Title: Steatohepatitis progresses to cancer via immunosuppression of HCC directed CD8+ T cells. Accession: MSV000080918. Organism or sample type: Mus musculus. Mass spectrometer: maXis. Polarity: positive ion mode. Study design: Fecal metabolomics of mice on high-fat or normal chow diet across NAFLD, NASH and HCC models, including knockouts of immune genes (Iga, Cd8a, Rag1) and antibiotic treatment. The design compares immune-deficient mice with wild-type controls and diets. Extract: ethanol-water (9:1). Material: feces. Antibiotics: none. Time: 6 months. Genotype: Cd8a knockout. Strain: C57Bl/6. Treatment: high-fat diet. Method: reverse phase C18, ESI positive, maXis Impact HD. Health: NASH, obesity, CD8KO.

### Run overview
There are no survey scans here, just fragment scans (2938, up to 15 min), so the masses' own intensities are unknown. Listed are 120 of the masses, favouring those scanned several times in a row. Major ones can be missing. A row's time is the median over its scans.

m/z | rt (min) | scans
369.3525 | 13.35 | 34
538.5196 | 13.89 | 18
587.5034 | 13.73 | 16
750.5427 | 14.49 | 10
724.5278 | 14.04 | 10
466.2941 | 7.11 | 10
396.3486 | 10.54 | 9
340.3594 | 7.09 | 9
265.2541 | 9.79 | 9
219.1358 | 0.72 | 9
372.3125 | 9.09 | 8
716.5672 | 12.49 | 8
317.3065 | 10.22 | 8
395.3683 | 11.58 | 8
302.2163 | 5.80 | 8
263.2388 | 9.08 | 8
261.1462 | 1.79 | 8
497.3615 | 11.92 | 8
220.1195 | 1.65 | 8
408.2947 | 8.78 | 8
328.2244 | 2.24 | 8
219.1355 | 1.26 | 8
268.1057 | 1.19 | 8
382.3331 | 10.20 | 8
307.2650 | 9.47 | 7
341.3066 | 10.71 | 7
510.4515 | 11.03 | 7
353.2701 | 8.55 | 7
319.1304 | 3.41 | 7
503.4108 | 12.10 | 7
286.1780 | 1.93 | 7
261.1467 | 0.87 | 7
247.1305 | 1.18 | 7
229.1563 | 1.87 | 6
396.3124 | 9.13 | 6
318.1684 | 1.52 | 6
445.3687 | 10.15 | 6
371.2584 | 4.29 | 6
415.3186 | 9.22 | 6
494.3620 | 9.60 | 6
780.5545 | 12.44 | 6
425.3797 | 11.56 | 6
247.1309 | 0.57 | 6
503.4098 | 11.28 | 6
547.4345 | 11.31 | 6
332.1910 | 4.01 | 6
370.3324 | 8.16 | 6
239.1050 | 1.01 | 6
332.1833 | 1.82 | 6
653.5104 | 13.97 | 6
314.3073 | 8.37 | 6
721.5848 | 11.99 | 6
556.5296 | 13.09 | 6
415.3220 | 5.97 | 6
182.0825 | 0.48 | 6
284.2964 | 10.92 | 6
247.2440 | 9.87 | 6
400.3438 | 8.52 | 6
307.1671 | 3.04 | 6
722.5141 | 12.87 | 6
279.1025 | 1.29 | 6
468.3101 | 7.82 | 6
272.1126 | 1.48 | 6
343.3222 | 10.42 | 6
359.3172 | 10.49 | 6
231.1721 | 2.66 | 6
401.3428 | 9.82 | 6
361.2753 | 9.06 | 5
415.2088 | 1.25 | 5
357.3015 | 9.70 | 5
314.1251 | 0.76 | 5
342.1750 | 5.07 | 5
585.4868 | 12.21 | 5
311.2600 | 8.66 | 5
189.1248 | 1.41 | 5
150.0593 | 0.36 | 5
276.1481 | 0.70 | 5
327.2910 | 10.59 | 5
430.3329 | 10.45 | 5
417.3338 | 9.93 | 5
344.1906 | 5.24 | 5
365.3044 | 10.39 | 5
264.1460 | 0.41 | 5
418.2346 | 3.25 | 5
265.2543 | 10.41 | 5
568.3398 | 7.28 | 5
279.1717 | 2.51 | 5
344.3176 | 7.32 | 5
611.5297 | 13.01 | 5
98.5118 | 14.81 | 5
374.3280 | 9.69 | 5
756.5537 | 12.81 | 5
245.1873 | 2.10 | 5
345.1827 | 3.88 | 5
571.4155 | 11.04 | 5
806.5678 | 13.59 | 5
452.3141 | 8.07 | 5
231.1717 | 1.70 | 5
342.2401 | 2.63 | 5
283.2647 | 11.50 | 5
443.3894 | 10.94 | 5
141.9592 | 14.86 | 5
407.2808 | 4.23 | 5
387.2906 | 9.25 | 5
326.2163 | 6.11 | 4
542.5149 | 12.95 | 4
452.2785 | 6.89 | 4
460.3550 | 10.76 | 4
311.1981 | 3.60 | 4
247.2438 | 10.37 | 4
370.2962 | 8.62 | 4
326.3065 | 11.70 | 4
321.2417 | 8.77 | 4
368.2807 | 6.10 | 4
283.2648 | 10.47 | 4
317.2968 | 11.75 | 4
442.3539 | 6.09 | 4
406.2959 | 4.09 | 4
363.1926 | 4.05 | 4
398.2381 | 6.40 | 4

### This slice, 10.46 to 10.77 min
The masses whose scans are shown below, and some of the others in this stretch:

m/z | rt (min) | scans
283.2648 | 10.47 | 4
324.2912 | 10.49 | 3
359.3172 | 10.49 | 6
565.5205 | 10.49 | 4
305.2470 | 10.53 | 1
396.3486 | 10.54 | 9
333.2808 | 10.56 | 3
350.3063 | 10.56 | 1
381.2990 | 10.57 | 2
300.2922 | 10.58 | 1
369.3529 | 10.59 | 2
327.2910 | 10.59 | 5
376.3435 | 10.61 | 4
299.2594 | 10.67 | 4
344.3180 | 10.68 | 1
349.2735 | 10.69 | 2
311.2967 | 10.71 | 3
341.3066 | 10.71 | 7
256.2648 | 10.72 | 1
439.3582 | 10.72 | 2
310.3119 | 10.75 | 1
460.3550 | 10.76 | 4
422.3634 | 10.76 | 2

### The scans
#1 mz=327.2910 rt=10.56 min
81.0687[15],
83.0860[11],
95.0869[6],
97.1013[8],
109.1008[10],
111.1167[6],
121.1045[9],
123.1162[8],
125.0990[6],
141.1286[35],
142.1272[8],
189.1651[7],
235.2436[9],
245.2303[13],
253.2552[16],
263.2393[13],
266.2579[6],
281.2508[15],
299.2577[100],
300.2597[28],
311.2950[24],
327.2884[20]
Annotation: Best ion formula, uncertain: C20H39O3+.
Annotated peaks: 83.0860 C6H11+; 95.0869 C7H11+; 97.1013 C7H13+; 109.1008 C8H13+; 111.1167 C8H15+; 123.1162 C9H15+; 141.1286 C9H17O+ (C11H22O2 lost); 235.2436 C17H31+ (C3H8O3 lost); 263.2393 C18H31O+; 299.2577 C18H35O3+ (C2H4 lost); 327.2884 C20H39O3+ precursor

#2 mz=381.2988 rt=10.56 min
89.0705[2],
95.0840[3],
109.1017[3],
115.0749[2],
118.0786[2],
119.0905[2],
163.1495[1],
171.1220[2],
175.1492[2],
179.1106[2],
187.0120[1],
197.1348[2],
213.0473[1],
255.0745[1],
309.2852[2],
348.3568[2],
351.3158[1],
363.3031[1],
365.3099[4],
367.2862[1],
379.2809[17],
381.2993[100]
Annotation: Best ion formula, uncertain: C21H42NaO4+. A better scan would help confirm this.

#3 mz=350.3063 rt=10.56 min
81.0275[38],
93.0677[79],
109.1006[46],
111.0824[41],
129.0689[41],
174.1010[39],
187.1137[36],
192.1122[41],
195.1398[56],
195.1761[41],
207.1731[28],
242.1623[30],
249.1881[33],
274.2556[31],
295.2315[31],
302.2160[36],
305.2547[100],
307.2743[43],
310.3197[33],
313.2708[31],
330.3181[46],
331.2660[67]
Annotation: The ion is C22H40NO2+.

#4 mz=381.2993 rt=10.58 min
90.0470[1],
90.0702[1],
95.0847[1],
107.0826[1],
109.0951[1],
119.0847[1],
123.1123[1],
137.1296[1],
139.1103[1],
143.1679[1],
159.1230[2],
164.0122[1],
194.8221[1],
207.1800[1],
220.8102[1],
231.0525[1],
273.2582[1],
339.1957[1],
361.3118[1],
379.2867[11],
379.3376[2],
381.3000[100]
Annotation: Best ion formula, uncertain: C21H42NaO4+. A better scan would help confirm this.

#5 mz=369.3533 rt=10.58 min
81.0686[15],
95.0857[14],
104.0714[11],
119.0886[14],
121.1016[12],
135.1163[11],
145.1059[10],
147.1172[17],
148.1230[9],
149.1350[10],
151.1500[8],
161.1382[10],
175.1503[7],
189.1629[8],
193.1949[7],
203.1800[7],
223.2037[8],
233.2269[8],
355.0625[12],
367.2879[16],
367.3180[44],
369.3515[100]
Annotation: Best ion formula, uncertain: C27H45+.

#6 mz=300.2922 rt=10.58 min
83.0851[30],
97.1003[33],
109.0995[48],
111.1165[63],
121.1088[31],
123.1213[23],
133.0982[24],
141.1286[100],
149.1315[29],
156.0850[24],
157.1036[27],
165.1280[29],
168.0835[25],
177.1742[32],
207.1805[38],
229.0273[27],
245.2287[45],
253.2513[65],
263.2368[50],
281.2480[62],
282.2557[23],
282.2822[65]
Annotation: Best ion formula, uncertain: C18H38NO2+.

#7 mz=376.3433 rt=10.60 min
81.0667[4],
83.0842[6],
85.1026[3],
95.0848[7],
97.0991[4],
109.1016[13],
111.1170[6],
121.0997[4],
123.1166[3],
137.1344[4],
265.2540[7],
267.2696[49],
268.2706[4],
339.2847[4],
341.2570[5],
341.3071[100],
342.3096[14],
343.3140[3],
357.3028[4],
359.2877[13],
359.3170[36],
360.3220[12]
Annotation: Likely the lipid MG 18:0 (C21H42O4, [M+NH4]+).
Annotated peaks: 95.0848 C7H11+; 109.1016 C8H13+; 111.1170 C8H15+; 265.2540 C18H33O+; 267.2696 C18H35O+; 341.3071 C21H41O3+ (H2O + NH3 lost); 359.3170 C21H43O4+ (NH3 lost)

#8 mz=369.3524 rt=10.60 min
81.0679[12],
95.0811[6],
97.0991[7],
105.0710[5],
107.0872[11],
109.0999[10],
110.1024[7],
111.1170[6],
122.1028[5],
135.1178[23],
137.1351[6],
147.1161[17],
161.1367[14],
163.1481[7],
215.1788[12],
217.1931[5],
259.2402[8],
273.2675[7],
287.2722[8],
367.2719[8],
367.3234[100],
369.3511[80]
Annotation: The ion is C27H45+.

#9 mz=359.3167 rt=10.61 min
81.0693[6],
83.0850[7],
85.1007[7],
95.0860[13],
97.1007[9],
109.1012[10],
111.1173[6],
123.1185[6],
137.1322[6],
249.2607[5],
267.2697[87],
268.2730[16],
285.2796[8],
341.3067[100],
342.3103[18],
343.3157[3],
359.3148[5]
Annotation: [M+H]+ of C21H42O4. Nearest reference: MG 18:0; the fit is partial. Branching and the place of the chain on the backbone are not determined. (monoacylglycerol).
Annotated peaks: 81.0693 C6H9+; 83.0850 C6H11+; 85.1007 C6H13+; 95.0860 C7H11+; 97.1007 C7H13+; 109.1012 C8H13+; 111.1173 C8H15+; 137.1322 C10H17+; 267.2697 C18H35O+ (C3H8O3 lost); 285.2796 C18H37O2+ (C3H6O2 lost); 341.3067 C21H41O3+ (H2O lost); 359.3148 C21H43O4+ precursor

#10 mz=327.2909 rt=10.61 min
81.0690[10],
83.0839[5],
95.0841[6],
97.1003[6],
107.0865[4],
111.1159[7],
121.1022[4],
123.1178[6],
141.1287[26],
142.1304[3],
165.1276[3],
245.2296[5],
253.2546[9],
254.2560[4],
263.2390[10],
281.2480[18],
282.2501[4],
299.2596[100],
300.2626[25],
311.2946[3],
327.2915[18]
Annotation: Ion C20H39O3+, likely [M+H]+ of C20H38O3; structure open.
Annotated peaks: 81.0690 C6H9+; 97.1003 C7H13+; 111.1159 C8H15+; 123.1178 C9H15+; 141.1287 C9H17O+ (C11H22O2 lost); 253.2546 C17H33O+ (C3H6O2 lost); 263.2390 C18H31O+; 281.2480 C18H33O2+ (C2H6O lost); 299.2596 C18H35O3+ (C2H4 lost); 327.2915 C20H39O3+ precursor
Ranked candidates for C20H38O3 [M+H]+: 0.25 ethyl 10-oxooctadecanoate, CCCCCCCCC(=O)CCCCCCCCC(=O)OCC; 0.75 something else

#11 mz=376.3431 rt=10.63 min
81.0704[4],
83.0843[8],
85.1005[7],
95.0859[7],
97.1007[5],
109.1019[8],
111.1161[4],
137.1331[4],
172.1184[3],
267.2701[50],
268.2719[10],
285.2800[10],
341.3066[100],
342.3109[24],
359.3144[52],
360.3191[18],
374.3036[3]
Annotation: Likely the lipid MG 18:0 (C21H42O4, [M+NH4]+).
Annotated peaks: 81.0704 C6H9+; 85.1005 C6H13+; 95.0859 C7H11+; 97.1007 C7H13+; 109.1019 C8H13+; 137.1331 C10H17+; 267.2701 C18H35O+; 285.2800 C18H37O2+ (C3H9NO2 lost); 341.3066 C21H41O3+ (H2O + NH3 lost); 359.3144 C21H43O4+ (NH3 lost)

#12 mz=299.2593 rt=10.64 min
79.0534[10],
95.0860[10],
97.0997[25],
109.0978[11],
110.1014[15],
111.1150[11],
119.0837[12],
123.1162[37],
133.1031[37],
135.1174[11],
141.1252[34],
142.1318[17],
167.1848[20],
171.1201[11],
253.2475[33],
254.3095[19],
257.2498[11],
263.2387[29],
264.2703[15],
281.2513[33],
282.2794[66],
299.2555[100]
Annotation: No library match. Formula: undetermined. Mass differences fit 2 H2O to 263.2387, C2H2O to 257.2498. Low-mass fragments fit 95.0860 C7H11+.

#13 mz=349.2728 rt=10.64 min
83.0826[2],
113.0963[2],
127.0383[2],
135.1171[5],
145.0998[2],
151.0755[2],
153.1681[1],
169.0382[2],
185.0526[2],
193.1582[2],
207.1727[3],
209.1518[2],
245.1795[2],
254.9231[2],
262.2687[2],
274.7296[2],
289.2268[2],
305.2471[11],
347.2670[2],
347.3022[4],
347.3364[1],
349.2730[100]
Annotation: Best ion formula, uncertain: C22H37O3+. A better scan would help confirm this.

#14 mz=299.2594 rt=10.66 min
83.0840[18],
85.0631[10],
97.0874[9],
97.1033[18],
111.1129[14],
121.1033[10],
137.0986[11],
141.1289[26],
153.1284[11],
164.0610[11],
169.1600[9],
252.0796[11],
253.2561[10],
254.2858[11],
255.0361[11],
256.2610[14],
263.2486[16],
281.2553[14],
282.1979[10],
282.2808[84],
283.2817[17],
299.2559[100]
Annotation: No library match. Formula: undetermined. Low-mass fragments fit 169.1600 C11H21O+, 153.1284 C10H17O+, 141.1289 C9H17O+.

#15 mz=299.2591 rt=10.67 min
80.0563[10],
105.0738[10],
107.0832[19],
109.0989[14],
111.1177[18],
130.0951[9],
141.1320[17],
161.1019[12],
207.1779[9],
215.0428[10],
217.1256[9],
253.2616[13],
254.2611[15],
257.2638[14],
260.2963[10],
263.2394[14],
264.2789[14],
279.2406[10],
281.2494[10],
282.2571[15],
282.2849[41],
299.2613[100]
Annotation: The ion is C18H35O3+.

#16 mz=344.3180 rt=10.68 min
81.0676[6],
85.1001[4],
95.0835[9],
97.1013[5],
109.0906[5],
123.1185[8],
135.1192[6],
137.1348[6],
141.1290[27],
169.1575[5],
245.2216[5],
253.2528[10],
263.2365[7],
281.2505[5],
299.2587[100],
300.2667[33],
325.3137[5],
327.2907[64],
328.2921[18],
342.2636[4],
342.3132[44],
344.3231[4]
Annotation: The ion is C20H42NO3+. A better scan would help confirm this.
Annotated peaks: 97.1013 C7H13+; 253.2528 C17H33O+ (C3H9NO2 lost); 263.2365 C18H31O+; 299.2587 C18H35O3+ (C2H7N lost); 327.2907 C20H39O3+ (NH3 lost)

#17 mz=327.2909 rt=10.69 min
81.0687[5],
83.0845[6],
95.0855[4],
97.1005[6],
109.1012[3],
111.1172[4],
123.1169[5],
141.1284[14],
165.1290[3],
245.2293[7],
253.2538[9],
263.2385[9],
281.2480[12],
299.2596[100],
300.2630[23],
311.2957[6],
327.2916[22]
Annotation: Ion C20H39O3+, likely [M+H]+ of C20H38O3; structure open. Likely class: Fatty Acyls.
Annotated peaks: 83.0845 C6H11+; 97.1005 C7H13+; 111.1172 C8H15+; 123.1169 C9H15+; 141.1284 C9H17O+ (C11H22O2 lost); 253.2538 C17H33O+ (C3H6O2 lost); 263.2385 C18H31O+; 281.2480 C18H33O2+ (C2H6O lost); 299.2596 C18H35O3+ (C2H4 lost); 327.2916 C20H39O3+ precursor
Ranked candidates for C20H38O3 [M+H]+: 0.13 ethyl 10-oxooctadecanoate, CCCCCCCCC(=O)CCCCCCCCC(=O)OCC; 0.87 something else

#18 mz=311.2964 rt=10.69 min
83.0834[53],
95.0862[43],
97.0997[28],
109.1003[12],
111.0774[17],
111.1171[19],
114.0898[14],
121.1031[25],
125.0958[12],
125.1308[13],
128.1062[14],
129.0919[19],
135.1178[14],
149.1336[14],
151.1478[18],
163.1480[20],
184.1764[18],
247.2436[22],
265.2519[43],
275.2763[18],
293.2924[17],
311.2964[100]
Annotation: The ion is C20H39O2+.

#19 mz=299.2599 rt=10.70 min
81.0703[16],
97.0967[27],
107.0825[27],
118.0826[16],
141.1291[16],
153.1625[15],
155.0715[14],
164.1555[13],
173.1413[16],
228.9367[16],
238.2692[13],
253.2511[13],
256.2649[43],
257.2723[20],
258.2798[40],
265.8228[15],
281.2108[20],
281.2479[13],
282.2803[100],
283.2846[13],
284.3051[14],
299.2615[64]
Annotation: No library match. Formula: undetermined. Mass differences fit H2O to 281.2479. Low-mass fragments fit 81.0703 C6H9+.

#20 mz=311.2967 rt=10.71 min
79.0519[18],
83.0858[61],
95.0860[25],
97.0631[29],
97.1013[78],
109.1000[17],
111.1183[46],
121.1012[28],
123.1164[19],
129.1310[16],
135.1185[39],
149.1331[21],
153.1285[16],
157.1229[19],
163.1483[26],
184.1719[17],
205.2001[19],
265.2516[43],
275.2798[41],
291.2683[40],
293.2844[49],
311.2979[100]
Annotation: The ion is C20H39O2+.
Annotated peaks: 83.0858 C6H11+; 95.0860 C7H11+; 97.1013 C7H13+; 111.1183 C8H15+; 121.1012 C9H13+; 123.1164 C9H15+ (C11H24O2 lost); 149.1331 C11H17+; 153.1285 C10H17O+ (C10H22O lost); 157.1229 C9H17O2+ (C11H22 lost); 163.1483 C12H19+; 265.2516 C18H33O+ (C2H6O lost); 293.2844 C20H37O+ (H2O lost); 311.2979 C20H39O2+ precursor

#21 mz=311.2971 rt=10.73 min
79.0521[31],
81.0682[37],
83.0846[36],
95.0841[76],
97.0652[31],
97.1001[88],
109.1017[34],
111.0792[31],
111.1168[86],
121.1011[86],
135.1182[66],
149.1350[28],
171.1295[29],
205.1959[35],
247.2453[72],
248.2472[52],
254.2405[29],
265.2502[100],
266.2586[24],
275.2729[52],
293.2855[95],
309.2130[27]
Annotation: Best ion formula, uncertain: C20H39O2+.

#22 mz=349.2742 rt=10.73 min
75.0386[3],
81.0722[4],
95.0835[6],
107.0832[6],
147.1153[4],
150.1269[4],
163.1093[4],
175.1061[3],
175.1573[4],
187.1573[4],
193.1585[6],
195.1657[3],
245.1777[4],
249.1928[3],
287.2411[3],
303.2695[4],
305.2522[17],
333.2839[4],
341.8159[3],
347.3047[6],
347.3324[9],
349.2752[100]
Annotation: Best ion formula, uncertain: C22H37O3+. A better scan would help confirm this.

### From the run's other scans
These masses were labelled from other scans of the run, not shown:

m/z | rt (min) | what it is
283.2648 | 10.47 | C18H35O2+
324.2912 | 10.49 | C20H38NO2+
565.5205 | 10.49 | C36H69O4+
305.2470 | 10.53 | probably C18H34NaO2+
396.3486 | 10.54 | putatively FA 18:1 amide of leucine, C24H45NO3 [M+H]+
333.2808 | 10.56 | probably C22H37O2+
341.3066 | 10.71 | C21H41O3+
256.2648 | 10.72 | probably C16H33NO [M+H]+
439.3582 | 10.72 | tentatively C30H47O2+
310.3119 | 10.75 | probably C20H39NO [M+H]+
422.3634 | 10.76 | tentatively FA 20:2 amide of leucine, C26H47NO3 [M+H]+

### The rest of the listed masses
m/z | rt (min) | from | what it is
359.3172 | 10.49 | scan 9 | tentatively MG 18:0 or an isomer, C21H42O4 [M+H]+
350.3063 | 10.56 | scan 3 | probably C22H40NO2+
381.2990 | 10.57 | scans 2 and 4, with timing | probably [M+Na]+ of the molecule that gives 376.3435 (likely MG 18:0)
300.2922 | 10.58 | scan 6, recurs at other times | tentatively C18H38NO2+ (perhaps background, or a peak's tail)
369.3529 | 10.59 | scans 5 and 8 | tentatively C27H45+
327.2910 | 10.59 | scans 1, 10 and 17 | probably C20H38O3 [M+H]+
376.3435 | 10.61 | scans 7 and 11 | likely MG 18:0, C21H42O4 [M+NH4]+
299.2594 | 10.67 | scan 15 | probably C18H35O3+
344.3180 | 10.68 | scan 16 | probably C20H42NO3+
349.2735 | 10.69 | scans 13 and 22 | tentatively C22H37O3+
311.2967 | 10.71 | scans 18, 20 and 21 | probably C20H39O2+
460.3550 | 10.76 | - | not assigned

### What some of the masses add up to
- At 10.61 min, 2 masses probably come from one molecule, likely MG 18:0 (C21H42O4): 376.3435 [M+NH4]+ and 381.2990 [M+Na]+.